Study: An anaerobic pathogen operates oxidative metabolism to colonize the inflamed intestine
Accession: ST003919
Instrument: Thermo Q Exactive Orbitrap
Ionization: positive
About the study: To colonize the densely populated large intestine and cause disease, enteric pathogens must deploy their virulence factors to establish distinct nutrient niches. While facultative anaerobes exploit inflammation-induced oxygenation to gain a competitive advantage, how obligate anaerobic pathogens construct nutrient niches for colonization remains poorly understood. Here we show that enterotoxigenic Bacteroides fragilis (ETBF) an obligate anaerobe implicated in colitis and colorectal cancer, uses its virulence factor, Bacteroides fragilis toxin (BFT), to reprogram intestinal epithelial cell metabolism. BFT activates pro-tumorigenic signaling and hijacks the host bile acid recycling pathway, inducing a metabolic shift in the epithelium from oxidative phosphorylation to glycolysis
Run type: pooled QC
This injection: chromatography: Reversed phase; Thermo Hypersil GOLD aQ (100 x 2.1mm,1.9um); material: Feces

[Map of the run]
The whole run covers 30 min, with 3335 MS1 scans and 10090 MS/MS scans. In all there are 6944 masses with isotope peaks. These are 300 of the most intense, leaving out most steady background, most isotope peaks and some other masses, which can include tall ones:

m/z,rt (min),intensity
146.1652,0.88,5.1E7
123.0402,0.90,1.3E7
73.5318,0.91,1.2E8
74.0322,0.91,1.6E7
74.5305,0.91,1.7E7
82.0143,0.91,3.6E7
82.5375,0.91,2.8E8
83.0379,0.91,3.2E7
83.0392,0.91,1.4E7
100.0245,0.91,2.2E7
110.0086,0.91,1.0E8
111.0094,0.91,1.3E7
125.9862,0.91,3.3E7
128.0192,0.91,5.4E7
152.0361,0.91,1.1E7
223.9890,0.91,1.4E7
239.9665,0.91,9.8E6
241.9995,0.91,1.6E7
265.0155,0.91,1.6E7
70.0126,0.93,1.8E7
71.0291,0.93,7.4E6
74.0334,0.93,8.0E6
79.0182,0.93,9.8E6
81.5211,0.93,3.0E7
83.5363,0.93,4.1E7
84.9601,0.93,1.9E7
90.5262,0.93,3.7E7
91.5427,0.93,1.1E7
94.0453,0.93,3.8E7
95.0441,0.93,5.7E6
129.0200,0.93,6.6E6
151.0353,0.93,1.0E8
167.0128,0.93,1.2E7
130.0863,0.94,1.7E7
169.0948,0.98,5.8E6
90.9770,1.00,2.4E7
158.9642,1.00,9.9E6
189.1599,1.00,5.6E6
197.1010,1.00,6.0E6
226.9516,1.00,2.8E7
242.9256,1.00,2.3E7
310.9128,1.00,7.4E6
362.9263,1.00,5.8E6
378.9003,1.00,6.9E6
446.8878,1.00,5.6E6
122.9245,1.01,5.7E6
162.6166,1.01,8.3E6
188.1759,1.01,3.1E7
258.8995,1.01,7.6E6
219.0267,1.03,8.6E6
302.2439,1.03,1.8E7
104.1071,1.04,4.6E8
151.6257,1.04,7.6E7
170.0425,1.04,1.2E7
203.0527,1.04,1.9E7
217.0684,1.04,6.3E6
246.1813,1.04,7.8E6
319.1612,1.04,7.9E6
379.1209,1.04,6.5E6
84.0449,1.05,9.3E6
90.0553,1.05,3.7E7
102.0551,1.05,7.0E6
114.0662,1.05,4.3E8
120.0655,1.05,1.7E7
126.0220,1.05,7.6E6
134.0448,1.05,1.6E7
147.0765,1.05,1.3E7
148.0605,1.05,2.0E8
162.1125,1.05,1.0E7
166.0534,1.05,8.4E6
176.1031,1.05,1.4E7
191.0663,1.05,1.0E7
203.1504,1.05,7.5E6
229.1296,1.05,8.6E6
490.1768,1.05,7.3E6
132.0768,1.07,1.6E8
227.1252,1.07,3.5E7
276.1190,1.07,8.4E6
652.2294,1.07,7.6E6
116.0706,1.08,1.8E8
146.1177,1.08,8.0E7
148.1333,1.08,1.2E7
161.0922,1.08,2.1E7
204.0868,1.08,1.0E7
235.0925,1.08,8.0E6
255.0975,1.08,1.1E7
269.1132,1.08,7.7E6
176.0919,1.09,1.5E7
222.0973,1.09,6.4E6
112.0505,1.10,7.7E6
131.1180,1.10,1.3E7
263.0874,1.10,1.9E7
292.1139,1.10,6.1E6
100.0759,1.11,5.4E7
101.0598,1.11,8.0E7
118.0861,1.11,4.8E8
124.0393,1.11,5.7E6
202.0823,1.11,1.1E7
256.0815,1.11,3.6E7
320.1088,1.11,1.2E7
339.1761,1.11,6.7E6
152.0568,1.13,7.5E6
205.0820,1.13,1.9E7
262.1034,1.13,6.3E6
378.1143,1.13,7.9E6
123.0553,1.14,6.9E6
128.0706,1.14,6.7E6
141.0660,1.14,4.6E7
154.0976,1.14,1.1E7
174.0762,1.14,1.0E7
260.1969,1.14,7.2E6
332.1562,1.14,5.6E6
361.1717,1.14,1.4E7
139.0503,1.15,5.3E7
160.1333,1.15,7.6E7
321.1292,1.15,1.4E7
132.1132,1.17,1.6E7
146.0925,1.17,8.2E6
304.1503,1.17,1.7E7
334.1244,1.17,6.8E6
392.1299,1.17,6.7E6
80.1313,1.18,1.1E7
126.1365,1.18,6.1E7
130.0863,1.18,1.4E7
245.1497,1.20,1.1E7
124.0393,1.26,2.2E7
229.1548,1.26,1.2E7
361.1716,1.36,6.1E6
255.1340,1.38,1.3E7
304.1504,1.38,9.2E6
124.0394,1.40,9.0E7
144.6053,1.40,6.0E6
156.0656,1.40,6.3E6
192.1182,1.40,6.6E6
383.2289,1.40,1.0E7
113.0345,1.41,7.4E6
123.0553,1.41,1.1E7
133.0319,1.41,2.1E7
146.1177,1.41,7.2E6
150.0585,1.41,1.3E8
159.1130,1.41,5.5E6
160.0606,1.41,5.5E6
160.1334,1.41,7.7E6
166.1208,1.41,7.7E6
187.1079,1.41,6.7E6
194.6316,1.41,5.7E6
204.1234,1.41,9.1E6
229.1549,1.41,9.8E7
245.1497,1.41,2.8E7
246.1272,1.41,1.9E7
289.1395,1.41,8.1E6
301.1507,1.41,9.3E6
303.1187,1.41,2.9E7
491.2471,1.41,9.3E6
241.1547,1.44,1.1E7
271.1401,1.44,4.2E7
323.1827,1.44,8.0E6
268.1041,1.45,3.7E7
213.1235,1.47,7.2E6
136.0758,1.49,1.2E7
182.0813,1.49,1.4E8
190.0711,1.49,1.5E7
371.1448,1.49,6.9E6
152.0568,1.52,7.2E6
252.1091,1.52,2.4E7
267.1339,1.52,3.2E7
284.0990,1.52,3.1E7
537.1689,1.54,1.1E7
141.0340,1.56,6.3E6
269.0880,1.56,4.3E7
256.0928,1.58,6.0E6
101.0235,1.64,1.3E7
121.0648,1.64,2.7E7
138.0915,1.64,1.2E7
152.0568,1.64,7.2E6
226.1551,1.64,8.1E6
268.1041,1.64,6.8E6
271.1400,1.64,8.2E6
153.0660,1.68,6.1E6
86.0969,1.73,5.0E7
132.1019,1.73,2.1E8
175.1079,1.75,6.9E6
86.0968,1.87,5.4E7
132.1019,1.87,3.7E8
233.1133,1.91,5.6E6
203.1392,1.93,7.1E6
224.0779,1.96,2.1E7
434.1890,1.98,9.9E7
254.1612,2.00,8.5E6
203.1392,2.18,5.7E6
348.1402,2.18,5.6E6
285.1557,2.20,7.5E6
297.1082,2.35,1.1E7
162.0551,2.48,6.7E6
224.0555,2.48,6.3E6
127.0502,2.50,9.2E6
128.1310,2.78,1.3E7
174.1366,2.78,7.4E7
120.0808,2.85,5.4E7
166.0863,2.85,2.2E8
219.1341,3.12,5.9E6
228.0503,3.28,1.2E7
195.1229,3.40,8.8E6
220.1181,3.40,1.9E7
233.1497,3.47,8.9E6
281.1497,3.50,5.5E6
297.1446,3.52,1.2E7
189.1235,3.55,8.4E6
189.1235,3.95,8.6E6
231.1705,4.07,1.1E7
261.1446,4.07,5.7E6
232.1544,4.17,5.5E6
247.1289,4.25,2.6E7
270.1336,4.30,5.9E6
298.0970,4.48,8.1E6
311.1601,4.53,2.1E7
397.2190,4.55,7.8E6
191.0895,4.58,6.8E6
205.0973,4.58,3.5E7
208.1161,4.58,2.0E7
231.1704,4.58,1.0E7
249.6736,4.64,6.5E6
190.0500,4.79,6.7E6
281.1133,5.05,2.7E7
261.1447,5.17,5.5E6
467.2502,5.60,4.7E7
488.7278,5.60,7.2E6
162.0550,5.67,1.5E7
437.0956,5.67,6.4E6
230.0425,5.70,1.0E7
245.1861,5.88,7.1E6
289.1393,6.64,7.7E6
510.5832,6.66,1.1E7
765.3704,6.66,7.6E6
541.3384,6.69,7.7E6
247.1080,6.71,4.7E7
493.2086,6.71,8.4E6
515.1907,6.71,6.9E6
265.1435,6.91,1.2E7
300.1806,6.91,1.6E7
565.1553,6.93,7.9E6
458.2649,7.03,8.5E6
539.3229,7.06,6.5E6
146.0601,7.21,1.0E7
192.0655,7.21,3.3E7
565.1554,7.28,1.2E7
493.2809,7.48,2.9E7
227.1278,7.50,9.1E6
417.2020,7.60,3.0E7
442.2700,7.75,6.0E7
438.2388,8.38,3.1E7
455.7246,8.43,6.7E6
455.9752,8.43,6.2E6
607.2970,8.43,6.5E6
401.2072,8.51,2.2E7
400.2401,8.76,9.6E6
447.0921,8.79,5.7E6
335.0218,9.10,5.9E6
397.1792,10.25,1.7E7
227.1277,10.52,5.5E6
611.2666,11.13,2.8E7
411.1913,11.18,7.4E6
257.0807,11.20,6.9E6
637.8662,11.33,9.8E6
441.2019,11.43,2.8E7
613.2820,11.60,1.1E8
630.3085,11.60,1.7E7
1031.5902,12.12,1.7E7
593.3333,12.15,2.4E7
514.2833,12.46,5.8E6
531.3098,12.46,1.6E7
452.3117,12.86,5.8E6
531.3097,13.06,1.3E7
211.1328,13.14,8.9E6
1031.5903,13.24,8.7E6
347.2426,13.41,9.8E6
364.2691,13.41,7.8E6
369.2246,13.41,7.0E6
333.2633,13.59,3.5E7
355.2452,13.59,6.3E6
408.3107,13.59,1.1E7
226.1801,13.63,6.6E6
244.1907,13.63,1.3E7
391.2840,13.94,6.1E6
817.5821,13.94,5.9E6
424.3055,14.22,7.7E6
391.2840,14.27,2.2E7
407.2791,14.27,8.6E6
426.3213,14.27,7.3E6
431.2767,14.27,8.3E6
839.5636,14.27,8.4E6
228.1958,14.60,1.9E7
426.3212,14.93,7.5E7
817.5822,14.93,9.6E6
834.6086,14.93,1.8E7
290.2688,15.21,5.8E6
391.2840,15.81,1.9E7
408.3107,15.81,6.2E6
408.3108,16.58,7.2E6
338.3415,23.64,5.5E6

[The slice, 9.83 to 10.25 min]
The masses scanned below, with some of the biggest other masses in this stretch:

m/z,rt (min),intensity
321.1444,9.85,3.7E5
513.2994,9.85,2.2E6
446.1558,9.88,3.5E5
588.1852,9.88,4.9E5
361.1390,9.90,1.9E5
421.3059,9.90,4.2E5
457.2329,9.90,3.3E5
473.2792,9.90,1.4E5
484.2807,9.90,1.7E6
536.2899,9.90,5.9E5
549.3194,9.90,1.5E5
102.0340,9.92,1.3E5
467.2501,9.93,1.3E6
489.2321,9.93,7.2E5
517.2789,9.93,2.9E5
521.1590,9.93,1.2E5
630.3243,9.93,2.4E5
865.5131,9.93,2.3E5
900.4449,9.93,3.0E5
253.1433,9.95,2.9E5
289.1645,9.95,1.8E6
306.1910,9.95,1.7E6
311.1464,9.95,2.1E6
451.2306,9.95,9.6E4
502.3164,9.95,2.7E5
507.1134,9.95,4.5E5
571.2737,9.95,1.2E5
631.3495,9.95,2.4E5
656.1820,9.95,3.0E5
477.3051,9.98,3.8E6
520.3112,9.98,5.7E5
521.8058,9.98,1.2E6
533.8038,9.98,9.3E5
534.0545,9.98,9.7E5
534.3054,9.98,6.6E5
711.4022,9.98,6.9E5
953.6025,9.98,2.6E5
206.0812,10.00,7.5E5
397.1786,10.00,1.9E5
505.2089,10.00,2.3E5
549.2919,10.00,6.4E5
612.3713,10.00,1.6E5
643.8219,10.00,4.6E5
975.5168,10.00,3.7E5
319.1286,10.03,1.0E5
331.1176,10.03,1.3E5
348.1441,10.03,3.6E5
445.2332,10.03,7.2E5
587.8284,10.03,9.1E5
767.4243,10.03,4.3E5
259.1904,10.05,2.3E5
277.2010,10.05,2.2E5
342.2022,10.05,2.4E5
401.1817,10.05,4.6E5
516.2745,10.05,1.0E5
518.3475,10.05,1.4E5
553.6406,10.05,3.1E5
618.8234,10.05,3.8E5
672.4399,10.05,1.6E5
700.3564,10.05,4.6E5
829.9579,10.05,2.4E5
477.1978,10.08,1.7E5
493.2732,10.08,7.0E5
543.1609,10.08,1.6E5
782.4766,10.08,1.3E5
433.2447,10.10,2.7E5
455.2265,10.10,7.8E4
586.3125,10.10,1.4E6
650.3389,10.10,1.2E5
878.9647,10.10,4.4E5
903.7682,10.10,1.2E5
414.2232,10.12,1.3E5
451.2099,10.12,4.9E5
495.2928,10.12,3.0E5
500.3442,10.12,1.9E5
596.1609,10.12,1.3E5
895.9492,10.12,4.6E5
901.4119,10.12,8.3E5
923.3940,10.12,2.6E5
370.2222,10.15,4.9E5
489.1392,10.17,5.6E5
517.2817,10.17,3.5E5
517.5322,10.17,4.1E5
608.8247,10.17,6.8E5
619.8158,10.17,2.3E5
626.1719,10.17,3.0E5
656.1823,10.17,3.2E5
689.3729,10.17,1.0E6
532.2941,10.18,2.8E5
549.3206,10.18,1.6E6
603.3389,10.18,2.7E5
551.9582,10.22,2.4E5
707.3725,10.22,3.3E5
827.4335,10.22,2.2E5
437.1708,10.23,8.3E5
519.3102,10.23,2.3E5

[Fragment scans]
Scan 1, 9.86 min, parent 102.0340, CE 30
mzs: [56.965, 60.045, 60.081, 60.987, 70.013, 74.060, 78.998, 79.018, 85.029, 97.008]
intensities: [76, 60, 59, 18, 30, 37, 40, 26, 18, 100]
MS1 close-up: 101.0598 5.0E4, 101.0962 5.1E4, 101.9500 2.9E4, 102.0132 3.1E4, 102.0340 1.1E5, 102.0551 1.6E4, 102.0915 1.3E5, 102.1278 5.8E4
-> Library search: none. No formula scored well. The spectrum may be mixed.

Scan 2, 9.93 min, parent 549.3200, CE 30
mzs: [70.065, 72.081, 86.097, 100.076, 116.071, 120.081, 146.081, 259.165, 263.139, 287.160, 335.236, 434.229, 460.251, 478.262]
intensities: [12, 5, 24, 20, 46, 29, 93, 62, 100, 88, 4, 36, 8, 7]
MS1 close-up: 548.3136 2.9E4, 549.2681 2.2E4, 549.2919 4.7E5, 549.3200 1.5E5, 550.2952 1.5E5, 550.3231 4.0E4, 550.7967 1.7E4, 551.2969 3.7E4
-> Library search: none. Ranked ion formulas (unconfirmed): C26H49N2O8S+, score 0.32. Low-mass fragments fit 146.081 C6H12NO3+, 120.081 C8H10N+, 116.071 C5H10NO2+, 100.076 C5H10NO+, 86.097 C5H12N+, 70.065 C4H8N+. Often a marker: 120.081 (phenylalanine immonium), 86.097 (leucine or isoleucine immonium); isomers are possible. The spectrum may be mixed.

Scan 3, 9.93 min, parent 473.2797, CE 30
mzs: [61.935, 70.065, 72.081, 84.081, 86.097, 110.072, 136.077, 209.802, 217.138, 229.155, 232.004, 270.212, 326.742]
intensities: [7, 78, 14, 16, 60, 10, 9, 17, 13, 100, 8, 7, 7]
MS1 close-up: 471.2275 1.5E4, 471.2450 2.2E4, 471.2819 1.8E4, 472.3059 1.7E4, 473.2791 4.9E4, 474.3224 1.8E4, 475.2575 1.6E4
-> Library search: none. Ranked ion formulas (unconfirmed): C22H41N4O5S+, score 0.08. Low-mass fragments fit 110.072 C5H8N3+, 86.097 C5H12N+, 84.081 C5H10N+, 72.081 C4H10N+, 70.065 C4H8N+. Often a marker: 86.097 (leucine or isoleucine immonium), 84.081 (lysine or pipecolate immonium), 70.065 (proline immonium); isomers are possible.

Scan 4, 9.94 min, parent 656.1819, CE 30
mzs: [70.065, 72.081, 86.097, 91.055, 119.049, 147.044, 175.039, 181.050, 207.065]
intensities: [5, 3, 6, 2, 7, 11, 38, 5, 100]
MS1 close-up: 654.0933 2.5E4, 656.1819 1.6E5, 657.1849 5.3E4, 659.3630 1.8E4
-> Likely formula C28H30O17 ([M+NH4]+, ion C28H34NO17+). Estimated probability 0.76. Class: Organooxygen compounds.
Fragment ions:
  m/z 207.065 C11H11O4+
  m/z 181.050 C9H9O4+
  m/z 175.039 C10H7O3+
  m/z 147.044 C9H7O2+
  m/z 119.049 C8H7O+

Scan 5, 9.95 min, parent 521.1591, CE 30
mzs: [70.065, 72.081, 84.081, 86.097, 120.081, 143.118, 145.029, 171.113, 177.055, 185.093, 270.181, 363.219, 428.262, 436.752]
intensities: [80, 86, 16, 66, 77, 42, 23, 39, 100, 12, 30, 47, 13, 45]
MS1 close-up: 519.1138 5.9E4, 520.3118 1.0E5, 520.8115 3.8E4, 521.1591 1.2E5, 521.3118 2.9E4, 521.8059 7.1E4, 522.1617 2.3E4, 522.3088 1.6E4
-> Likely formula C24H28N2O9S ([M+H]+, ion C24H29N2O9S+). This scan alone may not settle the call. Estimated probability 0.92. The spectrum may be mixed.
Candidates for C24H28N2O9S [M+H]+, with the chance of each:
  COc1cc(C=CC(=O)NCCCCNC(=O)C=Cc2ccc(OS(=O)(=O)O)c(OC)c2)ccc1O (in silico) (0.13)
  something else (0.87)
Fragment ions:
  m/z 185.093 C8H13N2O3+
  m/z 177.055 C10H9O3+
  m/z 171.113 C8H15N2O2+
  m/z 145.029 C9H5O2+
  m/z 143.118 C7H15N2O+
  m/z 120.081 C8H10N+
  m/z 86.097 C5H12N+
  m/z 84.081 C5H10N+
  m/z 72.081 C4H10N+
  m/z 70.065 C4H8N+

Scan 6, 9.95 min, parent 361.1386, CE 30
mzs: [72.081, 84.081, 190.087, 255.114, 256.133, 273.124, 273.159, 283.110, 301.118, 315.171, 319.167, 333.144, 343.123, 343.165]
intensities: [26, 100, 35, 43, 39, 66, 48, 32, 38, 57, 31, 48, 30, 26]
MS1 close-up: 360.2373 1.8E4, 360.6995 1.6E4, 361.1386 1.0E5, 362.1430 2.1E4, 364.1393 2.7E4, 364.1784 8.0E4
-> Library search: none. No formula scored well. Mass differences fit CO to 333.144, C2H4O2 to 301.118. Low-mass fragments fit 84.081 C5H10N+, 72.081 C4H10N+. Often a marker: 84.081 (lysine or pipecolate immonium); isomers are possible.

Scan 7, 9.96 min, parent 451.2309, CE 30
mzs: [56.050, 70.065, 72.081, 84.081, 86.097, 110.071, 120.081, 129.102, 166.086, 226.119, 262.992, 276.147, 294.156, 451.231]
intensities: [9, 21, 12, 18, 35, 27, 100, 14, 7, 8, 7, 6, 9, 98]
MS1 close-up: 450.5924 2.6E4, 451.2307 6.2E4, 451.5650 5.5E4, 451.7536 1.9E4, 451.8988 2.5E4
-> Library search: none. No formula scored well. Low-mass fragments fit 120.081 C8H10N+, 110.071 C5H8N3+, 86.097 C5H12N+, 84.081 C5H10N+, 72.081 C4H10N+, 70.065 C4H8N+, 56.050 C3H6N+. Often a marker: 120.081 (phenylalanine immonium), 110.071 (histidine immonium), 86.097 (leucine or isoleucine immonium); isomers are possible. The spectrum may be mixed.

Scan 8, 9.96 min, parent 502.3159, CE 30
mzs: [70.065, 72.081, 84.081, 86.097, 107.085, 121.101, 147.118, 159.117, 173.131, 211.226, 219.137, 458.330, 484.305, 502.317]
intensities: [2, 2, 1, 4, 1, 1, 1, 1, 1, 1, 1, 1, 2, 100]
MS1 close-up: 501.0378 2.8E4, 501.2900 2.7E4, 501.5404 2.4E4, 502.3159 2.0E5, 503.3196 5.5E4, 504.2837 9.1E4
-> Best ion formula, uncertain: C29H44NO6+. This scan alone may not settle the call. Estimated probability 0.81.
Fragment ions:
  m/z 502.317 C29H44NO6+ (precursor)
  m/z 484.305 C29H42NO5+ (loss of H2O)
  m/z 159.117 C12H15+
  m/z 147.118 C11H15+
  m/z 121.101 C9H13+
  m/z 107.085 C8H11+
  m/z 86.097 C5H12N+
  m/z 84.081 C5H10N+
  m/z 72.081 C4H10N+
  m/z 70.065 C4H8N+

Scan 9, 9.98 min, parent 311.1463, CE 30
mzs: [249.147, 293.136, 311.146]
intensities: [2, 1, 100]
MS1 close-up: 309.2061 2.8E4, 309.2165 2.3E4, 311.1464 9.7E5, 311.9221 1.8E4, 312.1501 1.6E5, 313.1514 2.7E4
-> Best ion formula, uncertain: C14H24NaO6+. This scan alone may not settle the call. Estimated probability 0.86.
Fragment ions:
  m/z 311.146 C14H24NaO6+ (precursor)
  m/z 293.136 C14H22NaO5+ (loss of H2O)
  m/z 249.147 C13H22NaO3+ (loss of CH2O3)

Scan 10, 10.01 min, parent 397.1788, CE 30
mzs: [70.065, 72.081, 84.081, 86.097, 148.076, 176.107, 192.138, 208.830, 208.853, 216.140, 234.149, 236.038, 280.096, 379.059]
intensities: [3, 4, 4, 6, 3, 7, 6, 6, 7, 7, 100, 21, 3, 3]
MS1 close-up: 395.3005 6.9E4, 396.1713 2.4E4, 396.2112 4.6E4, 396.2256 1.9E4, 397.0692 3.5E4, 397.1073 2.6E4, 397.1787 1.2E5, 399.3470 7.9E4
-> Best ion formula, uncertain: C19H29N2O5S+. Estimated probability 0.81.
Fragment ions:
  m/z 236.038 C11H10NO3S+
  m/z 234.149 C14H20NO2+
  m/z 192.138 C12H18NO+
  m/z 176.107 C11H14NO+
  m/z 86.097 C5H12N+
  m/z 84.081 C5H10N+

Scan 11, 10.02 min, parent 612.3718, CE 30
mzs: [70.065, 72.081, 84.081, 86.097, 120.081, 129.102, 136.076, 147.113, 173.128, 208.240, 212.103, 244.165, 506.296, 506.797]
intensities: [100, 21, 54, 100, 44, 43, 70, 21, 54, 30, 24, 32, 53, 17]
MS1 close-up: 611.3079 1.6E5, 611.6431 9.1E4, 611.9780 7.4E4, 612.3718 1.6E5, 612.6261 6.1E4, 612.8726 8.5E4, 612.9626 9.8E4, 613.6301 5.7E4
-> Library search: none. No formula scored well. Low-mass fragments fit 173.128 C8H17N2O2+, 147.113 C6H15N2O2+, 136.076 C8H10NO+, 129.102 C6H13N2O+, 120.081 C8H10N+, 86.097 C5H12N+, 84.081 C5H10N+, 72.081 C4H10N+, 70.065 C4H8N+. Often a marker: 136.076 (tyrosine immonium), 120.081 (phenylalanine immonium), 86.097 (leucine or isoleucine immonium); isomers are possible. The spectrum may be mixed.

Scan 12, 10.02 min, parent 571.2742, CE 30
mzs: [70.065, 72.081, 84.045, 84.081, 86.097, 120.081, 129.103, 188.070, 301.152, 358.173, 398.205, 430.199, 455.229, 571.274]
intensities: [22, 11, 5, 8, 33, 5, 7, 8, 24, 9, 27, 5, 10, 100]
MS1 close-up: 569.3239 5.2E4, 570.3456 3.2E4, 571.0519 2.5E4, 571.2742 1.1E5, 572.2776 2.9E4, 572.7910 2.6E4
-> Best ion formula, uncertain: C27H40N4NaO8+. This ion alone may not settle the call. Estimated probability 0.70.
Fragment ions:
  m/z 571.274 C27H40N4NaO8+ (precursor)
  m/z 455.229 C24H31N4O5+
  m/z 398.205 C20H29N3NaO4+
  m/z 358.173 C17H25N3NaO4+
  m/z 301.152 C15H22N2NaO3+
  m/z 188.070 C11H10NO2+
  m/z 129.103 C6H13N2O+
  m/z 120.081 C8H10N+
  m/z 86.097 C5H12N+
  m/z 84.081 C5H10N+
  m/z 84.045 C4H6NO+
  m/z 72.081 C4H10N+
  m/z 70.065 C4H8N+

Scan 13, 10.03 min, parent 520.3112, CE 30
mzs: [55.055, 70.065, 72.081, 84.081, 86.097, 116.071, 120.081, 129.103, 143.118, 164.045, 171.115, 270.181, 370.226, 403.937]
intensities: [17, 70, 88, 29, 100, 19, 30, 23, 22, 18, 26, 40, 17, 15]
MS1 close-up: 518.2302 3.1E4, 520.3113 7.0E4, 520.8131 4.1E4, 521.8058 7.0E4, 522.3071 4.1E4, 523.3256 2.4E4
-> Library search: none. No formula scored well. Low-mass fragments fit 143.118 C7H15N2O+, 120.081 C8H10N+, 116.071 C5H10NO2+, 86.097 C5H12N+, 84.081 C5H10N+, 72.081 C4H10N+, 70.065 C4H8N+. Often a marker: 120.081 (phenylalanine immonium), 86.097 (leucine or isoleucine immonium), 84.081 (lysine or pipecolate immonium); isomers are possible.

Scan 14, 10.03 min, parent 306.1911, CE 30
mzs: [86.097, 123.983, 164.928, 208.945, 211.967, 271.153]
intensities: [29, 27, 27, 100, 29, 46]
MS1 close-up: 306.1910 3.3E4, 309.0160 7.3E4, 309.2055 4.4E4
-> Elutes with scan 9, and together they fit one molecule, C14H24O6, as [M+Na]+ there and [M+NH4]+ here. So this ion is probably C14H28NO6+.

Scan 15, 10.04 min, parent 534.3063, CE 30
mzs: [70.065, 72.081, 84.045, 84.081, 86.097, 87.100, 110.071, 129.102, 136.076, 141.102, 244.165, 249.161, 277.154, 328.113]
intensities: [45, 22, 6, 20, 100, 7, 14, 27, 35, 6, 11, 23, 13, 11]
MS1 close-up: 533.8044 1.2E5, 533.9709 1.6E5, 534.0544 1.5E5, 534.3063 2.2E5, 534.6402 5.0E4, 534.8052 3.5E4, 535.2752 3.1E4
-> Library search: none. No formula scored well. Low-mass fragments fit 136.076 C8H10NO+, 129.102 C6H13N2O+, 110.071 C5H8N3+, 86.097 C5H12N+, 84.081 C5H10N+, 84.045 C4H6NO+, 72.081 C4H10N+, 70.065 C4H8N+. Often a marker: 136.076 (tyrosine immonium), 86.097 (leucine or isoleucine immonium), 84.081 (lysine or pipecolate immonium); isomers are possible. The spectrum may be mixed.

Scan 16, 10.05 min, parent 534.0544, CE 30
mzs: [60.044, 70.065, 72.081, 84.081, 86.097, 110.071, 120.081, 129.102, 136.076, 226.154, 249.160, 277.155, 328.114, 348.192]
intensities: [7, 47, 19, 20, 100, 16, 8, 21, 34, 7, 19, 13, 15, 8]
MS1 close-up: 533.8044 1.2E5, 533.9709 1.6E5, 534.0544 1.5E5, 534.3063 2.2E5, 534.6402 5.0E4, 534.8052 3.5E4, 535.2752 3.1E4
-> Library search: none. No formula scored well. Low-mass fragments fit 136.076 C8H10NO+, 129.102 C6H13N2O+, 120.081 C8H10N+, 110.071 C5H8N3+, 86.097 C5H12N+, 84.081 C5H10N+, 72.081 C4H10N+, 70.065 C4H8N+, 60.044 C2H6NO+. Often a marker: 136.076 (tyrosine immonium), 110.071 (histidine immonium), 86.097 (leucine or isoleucine immonium); isomers are possible. The spectrum may be mixed.

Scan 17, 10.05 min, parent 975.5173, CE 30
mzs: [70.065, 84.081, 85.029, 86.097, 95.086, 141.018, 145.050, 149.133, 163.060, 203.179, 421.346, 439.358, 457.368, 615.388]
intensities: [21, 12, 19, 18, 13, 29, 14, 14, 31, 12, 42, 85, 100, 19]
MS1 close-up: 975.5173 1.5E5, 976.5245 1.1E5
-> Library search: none. No formula scored well. Low-mass fragments fit 163.060 C6H11O5+, 149.133 C11H17+, 145.050 C6H9O4+, 95.086 C7H11+, 86.097 C5H12N+, 84.081 C5H10N+, 70.065 C4H8N+. Often a marker: 163.060 (hexose oxonium), 86.097 (leucine or isoleucine immonium), 70.065 (proline immonium); isomers are possible.

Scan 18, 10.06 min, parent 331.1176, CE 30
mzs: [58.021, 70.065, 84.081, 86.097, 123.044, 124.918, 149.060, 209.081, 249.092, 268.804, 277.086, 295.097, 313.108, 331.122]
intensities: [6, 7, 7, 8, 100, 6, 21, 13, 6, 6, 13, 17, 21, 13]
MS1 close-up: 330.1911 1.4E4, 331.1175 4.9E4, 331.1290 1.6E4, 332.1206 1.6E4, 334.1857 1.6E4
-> Tentatively 3,4-bis[(3,4-dihydroxyphenyl)methyl]oxolan-2-one, O=C1OCC(Cc2ccc(O)c(O)c2)C1Cc1ccc(O)c(O)c1 or a related isomer (C18H18O6, [M+H]+). Estimated probability 0.52.
Candidates for C18H18O6 [M+H]+, with the chance of each:
  3,4-bis[(3,4-dihydroxyphenyl)methyl]oxolan-2-one, O=C1OCC(Cc2ccc(O)c(O)c2)C1Cc1ccc(O)c(O)c1 (0.38)
  4,4-bis[(3,4-dihydroxyphenyl)methyl]oxolan-2-one, O=C1CC(Cc2ccc(O)c(O)c2)(Cc2ccc(O)c(O)c2)CO1 (0.07)
  something else (0.55)
Fragment ions:
  m/z 313.108 C18H17O5+ (loss of H2O)
  m/z 295.097 C18H15O4+ (loss of 2 H2O)
  m/z 277.086 C18H13O3+ (loss of 3 H2O)
  m/z 209.081 C11H13O4+
  m/z 149.060 C9H9O2+
  m/z 123.044 C7H7O2+

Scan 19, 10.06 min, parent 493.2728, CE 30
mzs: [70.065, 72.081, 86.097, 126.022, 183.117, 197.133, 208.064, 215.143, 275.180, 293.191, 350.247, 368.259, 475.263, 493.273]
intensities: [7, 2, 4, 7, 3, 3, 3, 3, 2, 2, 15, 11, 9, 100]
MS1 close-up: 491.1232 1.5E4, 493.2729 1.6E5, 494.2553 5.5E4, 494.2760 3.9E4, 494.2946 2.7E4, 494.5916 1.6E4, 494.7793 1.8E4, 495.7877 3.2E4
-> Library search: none. Ranked ion formulas (unconfirmed): C26H41N2O5S+, score 0.90. If C26H41N2O5S+: peaks explained: 475.263 C26H39N2O4S+, 368.259 C24H34NO2+, 350.247 C24H32NO+, 293.191 C21H25O+, 215.143 C15H19O+, 208.064 C7H14NO4S+, 197.133 C15H17+, 183.117 C14H15+, 126.022 C2H8NO3S+, 86.097 C5H12N+, 72.081 C4H10N+, 70.065 C4H8N+. Mass differences fit H2O to 475.263.

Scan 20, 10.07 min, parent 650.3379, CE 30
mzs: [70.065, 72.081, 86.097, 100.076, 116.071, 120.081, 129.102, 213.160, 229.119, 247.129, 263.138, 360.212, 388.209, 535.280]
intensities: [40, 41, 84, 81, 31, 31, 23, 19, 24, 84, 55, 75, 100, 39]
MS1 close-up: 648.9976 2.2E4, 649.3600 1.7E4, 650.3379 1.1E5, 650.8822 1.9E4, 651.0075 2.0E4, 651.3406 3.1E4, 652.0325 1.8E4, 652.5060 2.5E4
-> Likely formula C31H47N5O10 ([M+H]+, ion C31H48N5O10+). Estimated probability 0.74.
Fragment ions:
  m/z 388.209 C17H30N3O7+
  m/z 360.212 C16H30N3O6+
  m/z 247.129 C10H19N2O5+
  m/z 229.119 C10H17N2O4+
  m/z 213.160 C11H21N2O2+
  m/z 129.102 C6H13N2O+
  m/z 120.081 C8H10N+
  m/z 116.071 C5H10NO2+
  m/z 100.076 C5H10NO+
  m/z 86.097 C5H12N+
  m/z 72.081 C4H10N+
  m/z 70.065 C4H8N+

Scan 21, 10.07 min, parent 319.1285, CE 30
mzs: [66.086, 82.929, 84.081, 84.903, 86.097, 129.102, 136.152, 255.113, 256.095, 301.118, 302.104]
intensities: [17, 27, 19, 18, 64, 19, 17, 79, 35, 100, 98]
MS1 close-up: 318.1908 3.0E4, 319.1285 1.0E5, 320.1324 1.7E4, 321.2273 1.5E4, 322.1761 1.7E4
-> Best ion formula, uncertain: C16H19N2O5+. Estimated probability 0.78.
Fragment ions:
  m/z 301.118 C16H17N2O4+ (loss of H2O)
  m/z 255.113 C15H15N2O2+ (loss of CH2O2 + H2O)
  m/z 129.102 C6H13N2O+
  m/z 86.097 C5H12N+
  m/z 84.081 C5H10N+

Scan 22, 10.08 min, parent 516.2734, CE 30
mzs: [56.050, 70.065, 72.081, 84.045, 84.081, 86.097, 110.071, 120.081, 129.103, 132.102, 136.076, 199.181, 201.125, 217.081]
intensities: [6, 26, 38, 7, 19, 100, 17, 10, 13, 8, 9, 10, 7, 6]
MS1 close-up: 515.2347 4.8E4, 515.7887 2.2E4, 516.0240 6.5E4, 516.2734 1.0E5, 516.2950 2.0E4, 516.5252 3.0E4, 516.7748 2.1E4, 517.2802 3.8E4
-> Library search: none. Ranked ion formulas (unconfirmed): C24H42N3O7S+, score 0.29. Low-mass fragments fit 136.076 C8H10NO+, 132.102 C6H14NO2+, 129.103 C6H13N2O+, 120.081 C8H10N+, 110.071 C5H8N3+, 86.097 C5H12N+, 84.081 C5H10N+, 84.045 C4H6NO+, 72.081 C4H10N+, 70.065 C4H8N+, 56.050 C3H6N+. Often a marker: 110.071 (histidine immonium), 86.097 (leucine or isoleucine immonium), 84.081 (lysine or pipecolate immonium); isomers are possible. The spectrum may be mixed.

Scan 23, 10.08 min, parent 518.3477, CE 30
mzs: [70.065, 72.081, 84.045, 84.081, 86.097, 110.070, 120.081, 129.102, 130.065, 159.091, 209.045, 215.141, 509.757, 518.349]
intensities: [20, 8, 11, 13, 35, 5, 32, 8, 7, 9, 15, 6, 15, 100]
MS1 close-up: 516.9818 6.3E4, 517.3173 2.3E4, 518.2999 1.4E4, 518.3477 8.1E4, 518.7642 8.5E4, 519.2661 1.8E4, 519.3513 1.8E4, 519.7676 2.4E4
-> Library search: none. No formula scored well. Low-mass fragments fit 130.065 C9H8N+, 129.102 C6H13N2O+, 120.081 C8H10N+, 84.081 C5H10N+, 84.045 C4H6NO+, 72.081 C4H10N+, 70.065 C4H8N+. Often a marker: 130.065 (indole methylene), 120.081 (phenylalanine immonium), 84.081 (lysine or pipecolate immonium); isomers are possible. The spectrum may be mixed.

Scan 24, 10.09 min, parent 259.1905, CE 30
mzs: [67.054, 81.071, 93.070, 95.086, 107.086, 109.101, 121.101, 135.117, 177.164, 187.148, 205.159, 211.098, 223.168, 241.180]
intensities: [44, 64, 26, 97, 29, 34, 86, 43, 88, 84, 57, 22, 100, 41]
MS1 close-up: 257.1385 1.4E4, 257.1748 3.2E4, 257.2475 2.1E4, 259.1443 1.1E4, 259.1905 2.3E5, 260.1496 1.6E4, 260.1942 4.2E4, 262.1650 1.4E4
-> Likely formula C14H26O4 ([M+H]+, ion C14H27O4+). Estimated probability 0.88.
Fragment ions:
  m/z 241.180 C14H25O3+ (loss of H2O)
  m/z 205.159 C14H21O+ (loss of 3 H2O)
  m/z 187.148 C14H19+
  m/z 177.164 C13H21+
  m/z 135.117 C10H15+
  m/z 121.101 C9H13+
  m/z 109.101 C8H13+
  m/z 107.086 C8H11+
  m/z 95.086 C7H11+
  m/z 93.070 C7H9+
  m/z 81.071 C6H9+
  m/z 67.054 C5H7+

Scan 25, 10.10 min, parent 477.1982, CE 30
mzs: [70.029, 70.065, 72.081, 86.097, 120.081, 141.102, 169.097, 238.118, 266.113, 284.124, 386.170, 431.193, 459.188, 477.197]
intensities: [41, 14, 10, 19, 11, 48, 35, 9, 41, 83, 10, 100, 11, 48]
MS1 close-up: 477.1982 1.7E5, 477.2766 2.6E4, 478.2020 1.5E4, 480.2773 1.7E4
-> Likely formula C22H28N4O8 ([M+H]+, ion C22H29N4O8+). Estimated probability 0.92.
Fragment ions:
  m/z 477.197 C22H29N4O8+ (precursor)
  m/z 459.188 C22H27N4O7+ (loss of H2O)
  m/z 431.193 C21H27N4O6+ (loss of CH2O2)
  m/z 386.170 C20H24N3O5+ (loss of C2H5NO3)
  m/z 284.124 C12H18N3O5+
  m/z 266.113 C12H16N3O4+
  m/z 238.118 C11H16N3O3+
  m/z 169.097 C8H13N2O2+
  m/z 141.102 C7H13N2O+
  m/z 120.081 C8H10N+
  m/z 86.097 C5H12N+
  m/z 72.081 C4H10N+
  m/z 70.065 C4H8N+
  m/z 70.029 C3H4NO+

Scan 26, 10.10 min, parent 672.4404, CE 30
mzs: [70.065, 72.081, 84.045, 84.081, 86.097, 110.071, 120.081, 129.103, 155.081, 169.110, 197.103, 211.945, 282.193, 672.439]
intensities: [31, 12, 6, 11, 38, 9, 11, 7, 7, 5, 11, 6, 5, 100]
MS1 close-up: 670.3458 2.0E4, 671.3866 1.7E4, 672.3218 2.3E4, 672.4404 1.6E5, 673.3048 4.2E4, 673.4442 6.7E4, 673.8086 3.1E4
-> Likely formula C30H57N9O8 ([M+H]+, ion C30H58N9O8+). This scan alone may not settle the call. Estimated probability 0.79.
Fragment ions:
  m/z 672.439 C30H58N9O8+ (precursor)
  m/z 282.193 C13H24N5O2+
  m/z 155.081 C7H11N2O2+
  m/z 129.103 C6H13N2O+
  m/z 120.081 C8H10N+
  m/z 110.071 C5H8N3+
  m/z 86.097 C5H12N+
  m/z 84.081 C5H10N+
  m/z 84.045 C4H6NO+
  m/z 72.081 C4H10N+
  m/z 70.065 C4H8N+

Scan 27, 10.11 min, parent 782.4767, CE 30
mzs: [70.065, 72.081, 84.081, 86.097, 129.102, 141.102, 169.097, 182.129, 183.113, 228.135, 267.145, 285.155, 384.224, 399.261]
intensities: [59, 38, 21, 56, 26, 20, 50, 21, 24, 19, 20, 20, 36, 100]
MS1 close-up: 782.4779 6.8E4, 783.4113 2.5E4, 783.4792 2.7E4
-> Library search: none. No formula scored well. Low-mass fragments fit 141.102 C7H13N2O+, 129.102 C6H13N2O+, 86.097 C5H12N+, 84.081 C5H10N+, 72.081 C4H10N+, 70.065 C4H8N+. Often a marker: 86.097 (leucine or isoleucine immonium), 84.081 (lysine or pipecolate immonium), 70.065 (proline immonium); isomers are possible.

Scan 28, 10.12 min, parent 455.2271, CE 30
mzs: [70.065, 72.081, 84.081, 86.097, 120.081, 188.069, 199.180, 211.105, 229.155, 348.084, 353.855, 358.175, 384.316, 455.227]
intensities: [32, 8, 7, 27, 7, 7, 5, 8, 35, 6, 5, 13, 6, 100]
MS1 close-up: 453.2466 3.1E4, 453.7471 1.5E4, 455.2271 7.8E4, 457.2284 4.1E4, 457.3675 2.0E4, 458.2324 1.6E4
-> Likely formula C22H32N4O5 ([M+Na]+, ion C22H32N4NaO5+). This ion alone may not settle the call. Estimated probability 0.92.
Fragment ions:
  m/z 455.227 C22H32N4NaO5+ (precursor)
  m/z 358.175 C17H25N3NaO4+ (loss of C5H7NO)
  m/z 229.155 C11H21N2O3+
  m/z 211.105 C8H16N2NaO3+
  m/z 199.180 C11H23N2O+
  m/z 188.069 C9H11NNaO2+
  m/z 120.081 C8H10N+
  m/z 86.097 C5H12N+
  m/z 84.081 C5H10N+
  m/z 72.081 C4H10N+
  m/z 70.065 C4H8N+

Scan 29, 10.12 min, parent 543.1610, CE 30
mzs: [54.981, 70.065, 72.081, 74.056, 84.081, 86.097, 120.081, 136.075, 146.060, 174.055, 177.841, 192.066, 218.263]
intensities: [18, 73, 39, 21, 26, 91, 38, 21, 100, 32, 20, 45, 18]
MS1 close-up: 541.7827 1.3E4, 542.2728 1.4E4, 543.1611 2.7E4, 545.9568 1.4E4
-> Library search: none. Ranked ion formulas (unconfirmed): C26H27N2O11+, score 0.37. Low-mass fragments fit 136.075 C8H10NO+, 120.081 C8H10N+, 86.097 C5H12N+, 84.081 C5H10N+, 72.081 C4H10N+, 70.065 C4H8N+. Often a marker: 136.075 (tyrosine immonium), 120.081 (phenylalanine immonium), 86.097 (leucine or isoleucine immonium); isomers are possible.

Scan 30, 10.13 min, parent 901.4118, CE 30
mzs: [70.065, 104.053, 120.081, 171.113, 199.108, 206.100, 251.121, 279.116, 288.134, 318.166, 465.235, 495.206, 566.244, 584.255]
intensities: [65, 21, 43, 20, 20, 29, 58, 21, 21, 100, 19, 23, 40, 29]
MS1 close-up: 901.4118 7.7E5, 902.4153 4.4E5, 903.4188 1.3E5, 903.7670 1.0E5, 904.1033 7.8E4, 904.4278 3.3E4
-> Best ion formula, uncertain: C42H61N8O12S+. Estimated probability 0.69.
Candidates for C42H60N8O12S [M+H]+, with the chance of each:
  CSCCC(N)C(=O)NC(Cc1ccccc1)C(=O)NC(C)C(=O)NC(CO)C(=O)NC(Cc1ccccc1)C(=O)N1CCCC1C(=O)NC(C(=O)NC(C(=O)O)C(C)O)C(C)O (in silico) (0.12)
  something else (0.88)
Fragment ions:
  m/z 318.166 C13H24N3O6+
  m/z 171.113 C8H15N2O2+
  m/z 120.081 C8H10N+
  m/z 104.053 C4H10NS+
  m/z 70.065 C4H8N+

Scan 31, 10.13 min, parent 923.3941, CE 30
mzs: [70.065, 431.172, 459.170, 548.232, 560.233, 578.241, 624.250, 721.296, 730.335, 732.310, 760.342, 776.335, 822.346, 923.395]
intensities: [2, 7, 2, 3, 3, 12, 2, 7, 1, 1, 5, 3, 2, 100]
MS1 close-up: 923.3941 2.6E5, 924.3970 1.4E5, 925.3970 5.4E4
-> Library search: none. No formula scored well. Low-mass fragments fit 70.065 C4H8N+. Often a marker: 70.065 (proline immonium); isomers are possible.

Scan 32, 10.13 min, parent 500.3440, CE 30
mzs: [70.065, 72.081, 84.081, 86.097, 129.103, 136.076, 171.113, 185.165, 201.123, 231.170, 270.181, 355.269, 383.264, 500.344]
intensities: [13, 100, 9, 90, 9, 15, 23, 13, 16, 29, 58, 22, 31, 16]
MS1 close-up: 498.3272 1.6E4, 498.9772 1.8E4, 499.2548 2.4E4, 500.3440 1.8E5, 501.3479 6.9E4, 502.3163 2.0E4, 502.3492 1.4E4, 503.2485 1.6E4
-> Likely formula C24H45N5O6 ([M+H]+, ion C24H46N5O6+). Estimated probability 0.99. Class: Polypeptides.
Fragment ions:
  m/z 500.344 C24H46N5O6+ (precursor)
  m/z 383.264 C19H35N4O4+
  m/z 270.181 C13H24N3O3+
  m/z 231.170 C11H23N2O3+
  m/z 201.123 C9H17N2O3+
  m/z 185.165 C10H21N2O+
  m/z 171.113 C8H15N2O2+
  m/z 136.076 C8H10NO+
  m/z 129.103 C6H13N2O+
  m/z 86.097 C5H12N+
  m/z 84.081 C5H10N+
  m/z 72.081 C4H10N+
  m/z 70.065 C4H8N+

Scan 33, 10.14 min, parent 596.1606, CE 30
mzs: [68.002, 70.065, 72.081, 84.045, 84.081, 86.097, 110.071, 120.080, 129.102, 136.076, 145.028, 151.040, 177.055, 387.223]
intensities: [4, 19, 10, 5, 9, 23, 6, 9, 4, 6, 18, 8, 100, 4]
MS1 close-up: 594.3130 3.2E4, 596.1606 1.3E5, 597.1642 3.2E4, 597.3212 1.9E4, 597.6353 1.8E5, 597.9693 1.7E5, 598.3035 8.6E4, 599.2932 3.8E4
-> Ion formula C26H30NO15+; adduct and structure open. Estimated probability 0.96.
Fragment ions:
  m/z 177.055 C10H9O3+
  m/z 151.040 C8H7O3+
  m/z 145.028 C9H5O2+

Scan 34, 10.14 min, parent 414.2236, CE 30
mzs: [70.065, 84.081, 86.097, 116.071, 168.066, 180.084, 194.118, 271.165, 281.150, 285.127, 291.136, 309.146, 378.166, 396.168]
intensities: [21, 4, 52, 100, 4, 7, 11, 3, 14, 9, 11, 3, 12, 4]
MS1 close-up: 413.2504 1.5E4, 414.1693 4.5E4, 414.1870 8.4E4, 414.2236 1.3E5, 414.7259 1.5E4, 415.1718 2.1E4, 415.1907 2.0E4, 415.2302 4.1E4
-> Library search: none. Ranked ion formulas (unconfirmed): C19H32N3O7+, score 0.50. Low-mass fragments fit 116.071 C5H10NO2+, 86.097 C5H12N+, 70.065 C4H8N+. Often a marker: 86.097 (leucine or isoleucine immonium), 70.065 (proline immonium); isomers are possible. The spectrum may be mixed.

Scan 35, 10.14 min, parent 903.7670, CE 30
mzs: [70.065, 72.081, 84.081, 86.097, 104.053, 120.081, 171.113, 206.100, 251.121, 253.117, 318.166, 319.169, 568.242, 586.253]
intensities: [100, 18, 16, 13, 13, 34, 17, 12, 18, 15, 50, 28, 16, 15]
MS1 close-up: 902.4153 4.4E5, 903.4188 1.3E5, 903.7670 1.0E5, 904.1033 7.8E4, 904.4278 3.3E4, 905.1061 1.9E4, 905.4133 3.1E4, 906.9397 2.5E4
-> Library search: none. No formula scored well. Low-mass fragments fit 171.113 C8H15N2O2+, 120.081 C8H10N+, 86.097 C5H12N+, 84.081 C5H10N+, 72.081 C4H10N+, 70.065 C4H8N+. Often a marker: 120.081 (phenylalanine immonium), 84.081 (lysine or pipecolate immonium), 70.065 (proline immonium); isomers are possible. The spectrum may be mixed.

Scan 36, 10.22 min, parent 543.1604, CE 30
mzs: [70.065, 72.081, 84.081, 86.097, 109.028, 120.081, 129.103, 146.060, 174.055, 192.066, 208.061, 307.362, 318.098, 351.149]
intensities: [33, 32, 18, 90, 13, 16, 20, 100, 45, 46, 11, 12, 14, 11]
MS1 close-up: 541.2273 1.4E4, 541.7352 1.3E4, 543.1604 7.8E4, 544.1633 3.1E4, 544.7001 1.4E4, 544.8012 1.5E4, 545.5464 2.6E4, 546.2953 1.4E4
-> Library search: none. Ranked ion formulas (unconfirmed): C26H27N2O11+, score 0.27. Low-mass fragments fit 129.103 C6H13N2O+, 120.081 C8H10N+, 109.028 C6H5O2+, 86.097 C5H12N+, 84.081 C5H10N+, 72.081 C4H10N+, 70.065 C4H8N+. Often a marker: 120.081 (phenylalanine immonium), 86.097 (leucine or isoleucine immonium), 84.081 (lysine or pipecolate immonium); isomers are possible.

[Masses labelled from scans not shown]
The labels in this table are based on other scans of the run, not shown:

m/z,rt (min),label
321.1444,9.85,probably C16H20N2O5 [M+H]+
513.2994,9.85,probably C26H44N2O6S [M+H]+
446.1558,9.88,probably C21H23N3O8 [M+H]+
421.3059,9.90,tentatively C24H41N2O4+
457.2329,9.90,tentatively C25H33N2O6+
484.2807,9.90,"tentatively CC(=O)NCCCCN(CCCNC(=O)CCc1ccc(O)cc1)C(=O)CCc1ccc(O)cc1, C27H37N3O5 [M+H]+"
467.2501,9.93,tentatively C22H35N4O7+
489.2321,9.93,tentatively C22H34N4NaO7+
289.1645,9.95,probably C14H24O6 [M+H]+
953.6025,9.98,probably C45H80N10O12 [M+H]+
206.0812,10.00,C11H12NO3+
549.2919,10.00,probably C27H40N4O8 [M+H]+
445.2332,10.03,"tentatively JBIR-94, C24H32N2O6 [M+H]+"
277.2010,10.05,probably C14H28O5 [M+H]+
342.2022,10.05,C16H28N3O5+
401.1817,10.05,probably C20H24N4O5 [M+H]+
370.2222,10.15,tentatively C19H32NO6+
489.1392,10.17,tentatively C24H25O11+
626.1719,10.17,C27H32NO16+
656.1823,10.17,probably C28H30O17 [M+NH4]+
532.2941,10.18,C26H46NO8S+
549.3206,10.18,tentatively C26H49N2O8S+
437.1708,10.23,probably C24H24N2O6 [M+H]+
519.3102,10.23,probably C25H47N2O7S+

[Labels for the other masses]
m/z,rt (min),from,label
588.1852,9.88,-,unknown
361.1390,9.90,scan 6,unknown
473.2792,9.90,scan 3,unknown
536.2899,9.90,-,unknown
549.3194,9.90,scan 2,unknown
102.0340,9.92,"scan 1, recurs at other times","unknown (perhaps background, or a peak's tail)"
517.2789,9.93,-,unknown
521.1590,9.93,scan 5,probably C24H28N2O9S [M+H]+ (the spectrum may be mixed)
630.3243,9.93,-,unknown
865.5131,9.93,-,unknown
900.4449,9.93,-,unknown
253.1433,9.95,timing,probably [M+H-2H2O]+ of the molecule that gives 289.1645 (C14H24O6)
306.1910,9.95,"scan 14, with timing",probably [M+NH4]+ of the molecule that gives 289.1645 (C14H24O6)
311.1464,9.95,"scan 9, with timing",probably [M+Na]+ of the molecule that gives 289.1645 (C14H24O6)
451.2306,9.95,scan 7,unknown
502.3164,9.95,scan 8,tentatively C29H44NO6+
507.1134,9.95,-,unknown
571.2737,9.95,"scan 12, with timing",probably [M+Na]+ of the molecule that gives 549.2919 (C27H40N4O8)
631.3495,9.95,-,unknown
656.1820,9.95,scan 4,probably C28H30O17 [M+NH4]+
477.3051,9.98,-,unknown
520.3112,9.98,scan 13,unknown
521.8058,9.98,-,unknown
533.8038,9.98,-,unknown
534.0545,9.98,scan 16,unknown
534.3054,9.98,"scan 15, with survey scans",probably an isotope peak of 533.8038
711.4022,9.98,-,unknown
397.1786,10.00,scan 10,tentatively C19H29N2O5S+
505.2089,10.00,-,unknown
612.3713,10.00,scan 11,unknown
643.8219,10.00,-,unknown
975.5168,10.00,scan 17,unknown
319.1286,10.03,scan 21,tentatively C16H19N2O5+
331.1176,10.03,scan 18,"tentatively 3,4-bis[(3,4-dihydroxyphenyl)methyl]oxolan-2-one or an isomer, C18H18O6 [M+H]+"
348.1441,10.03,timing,probably [M+NH4]+ of the molecule that gives 331.1176 (C18H18O6)
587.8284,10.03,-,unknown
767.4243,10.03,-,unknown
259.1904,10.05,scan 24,probably C14H26O4 [M+H]+
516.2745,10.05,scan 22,unknown
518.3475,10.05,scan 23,unknown
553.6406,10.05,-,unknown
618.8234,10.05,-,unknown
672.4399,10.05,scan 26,probably C30H57N9O8 [M+H]+
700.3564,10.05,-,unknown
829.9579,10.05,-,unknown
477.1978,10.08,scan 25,probably C22H28N4O8 [M+H]+
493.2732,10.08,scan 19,unknown
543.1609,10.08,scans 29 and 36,unknown
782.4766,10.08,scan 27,unknown
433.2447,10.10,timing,probably [M+H]+ of the molecule that gives 455.2265 (C22H32N4O5)
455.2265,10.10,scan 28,probably C22H32N4O5 [M+Na]+
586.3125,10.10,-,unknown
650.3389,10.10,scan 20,probably C31H47N5O10 [M+H]+
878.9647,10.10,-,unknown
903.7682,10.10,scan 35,unknown
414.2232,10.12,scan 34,unknown
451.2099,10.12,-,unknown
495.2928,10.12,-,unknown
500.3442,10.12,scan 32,probably C24H45N5O6 [M+H]+
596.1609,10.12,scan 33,C26H30NO15+
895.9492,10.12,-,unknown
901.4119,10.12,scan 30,tentatively C42H61N8O12S+
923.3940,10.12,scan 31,unknown
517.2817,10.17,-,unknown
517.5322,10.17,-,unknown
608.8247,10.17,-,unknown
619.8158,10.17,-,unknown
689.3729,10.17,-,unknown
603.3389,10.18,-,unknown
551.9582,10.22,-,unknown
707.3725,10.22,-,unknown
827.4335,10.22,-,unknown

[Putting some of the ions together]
- At 9.95 min, 4 masses probably come from one molecule, C14H24O6: 289.1645 [M+H]+, 311.1464 [M+Na]+, 306.1910 [M+NH4]+ and 253.1433 [M+H-2H2O]+.
- At 10.00 min, 2 masses probably come from one molecule, C27H40N4O8: 549.2919 [M+H]+ and 571.2737 [M+Na]+.
- At 10.03 min, 2 masses probably come from one molecule, tentatively 3,4-bis[(3,4-dihydroxyphenyl)methyl]oxolan-2-one or an isomer (C18H18O6): 331.1176 [M+H]+ and 348.1441 [M+NH4]+.
- At 10.10 min, 2 masses probably come from one molecule, C22H32N4O5: 455.2265 [M+Na]+ and 433.2447 [M+H]+.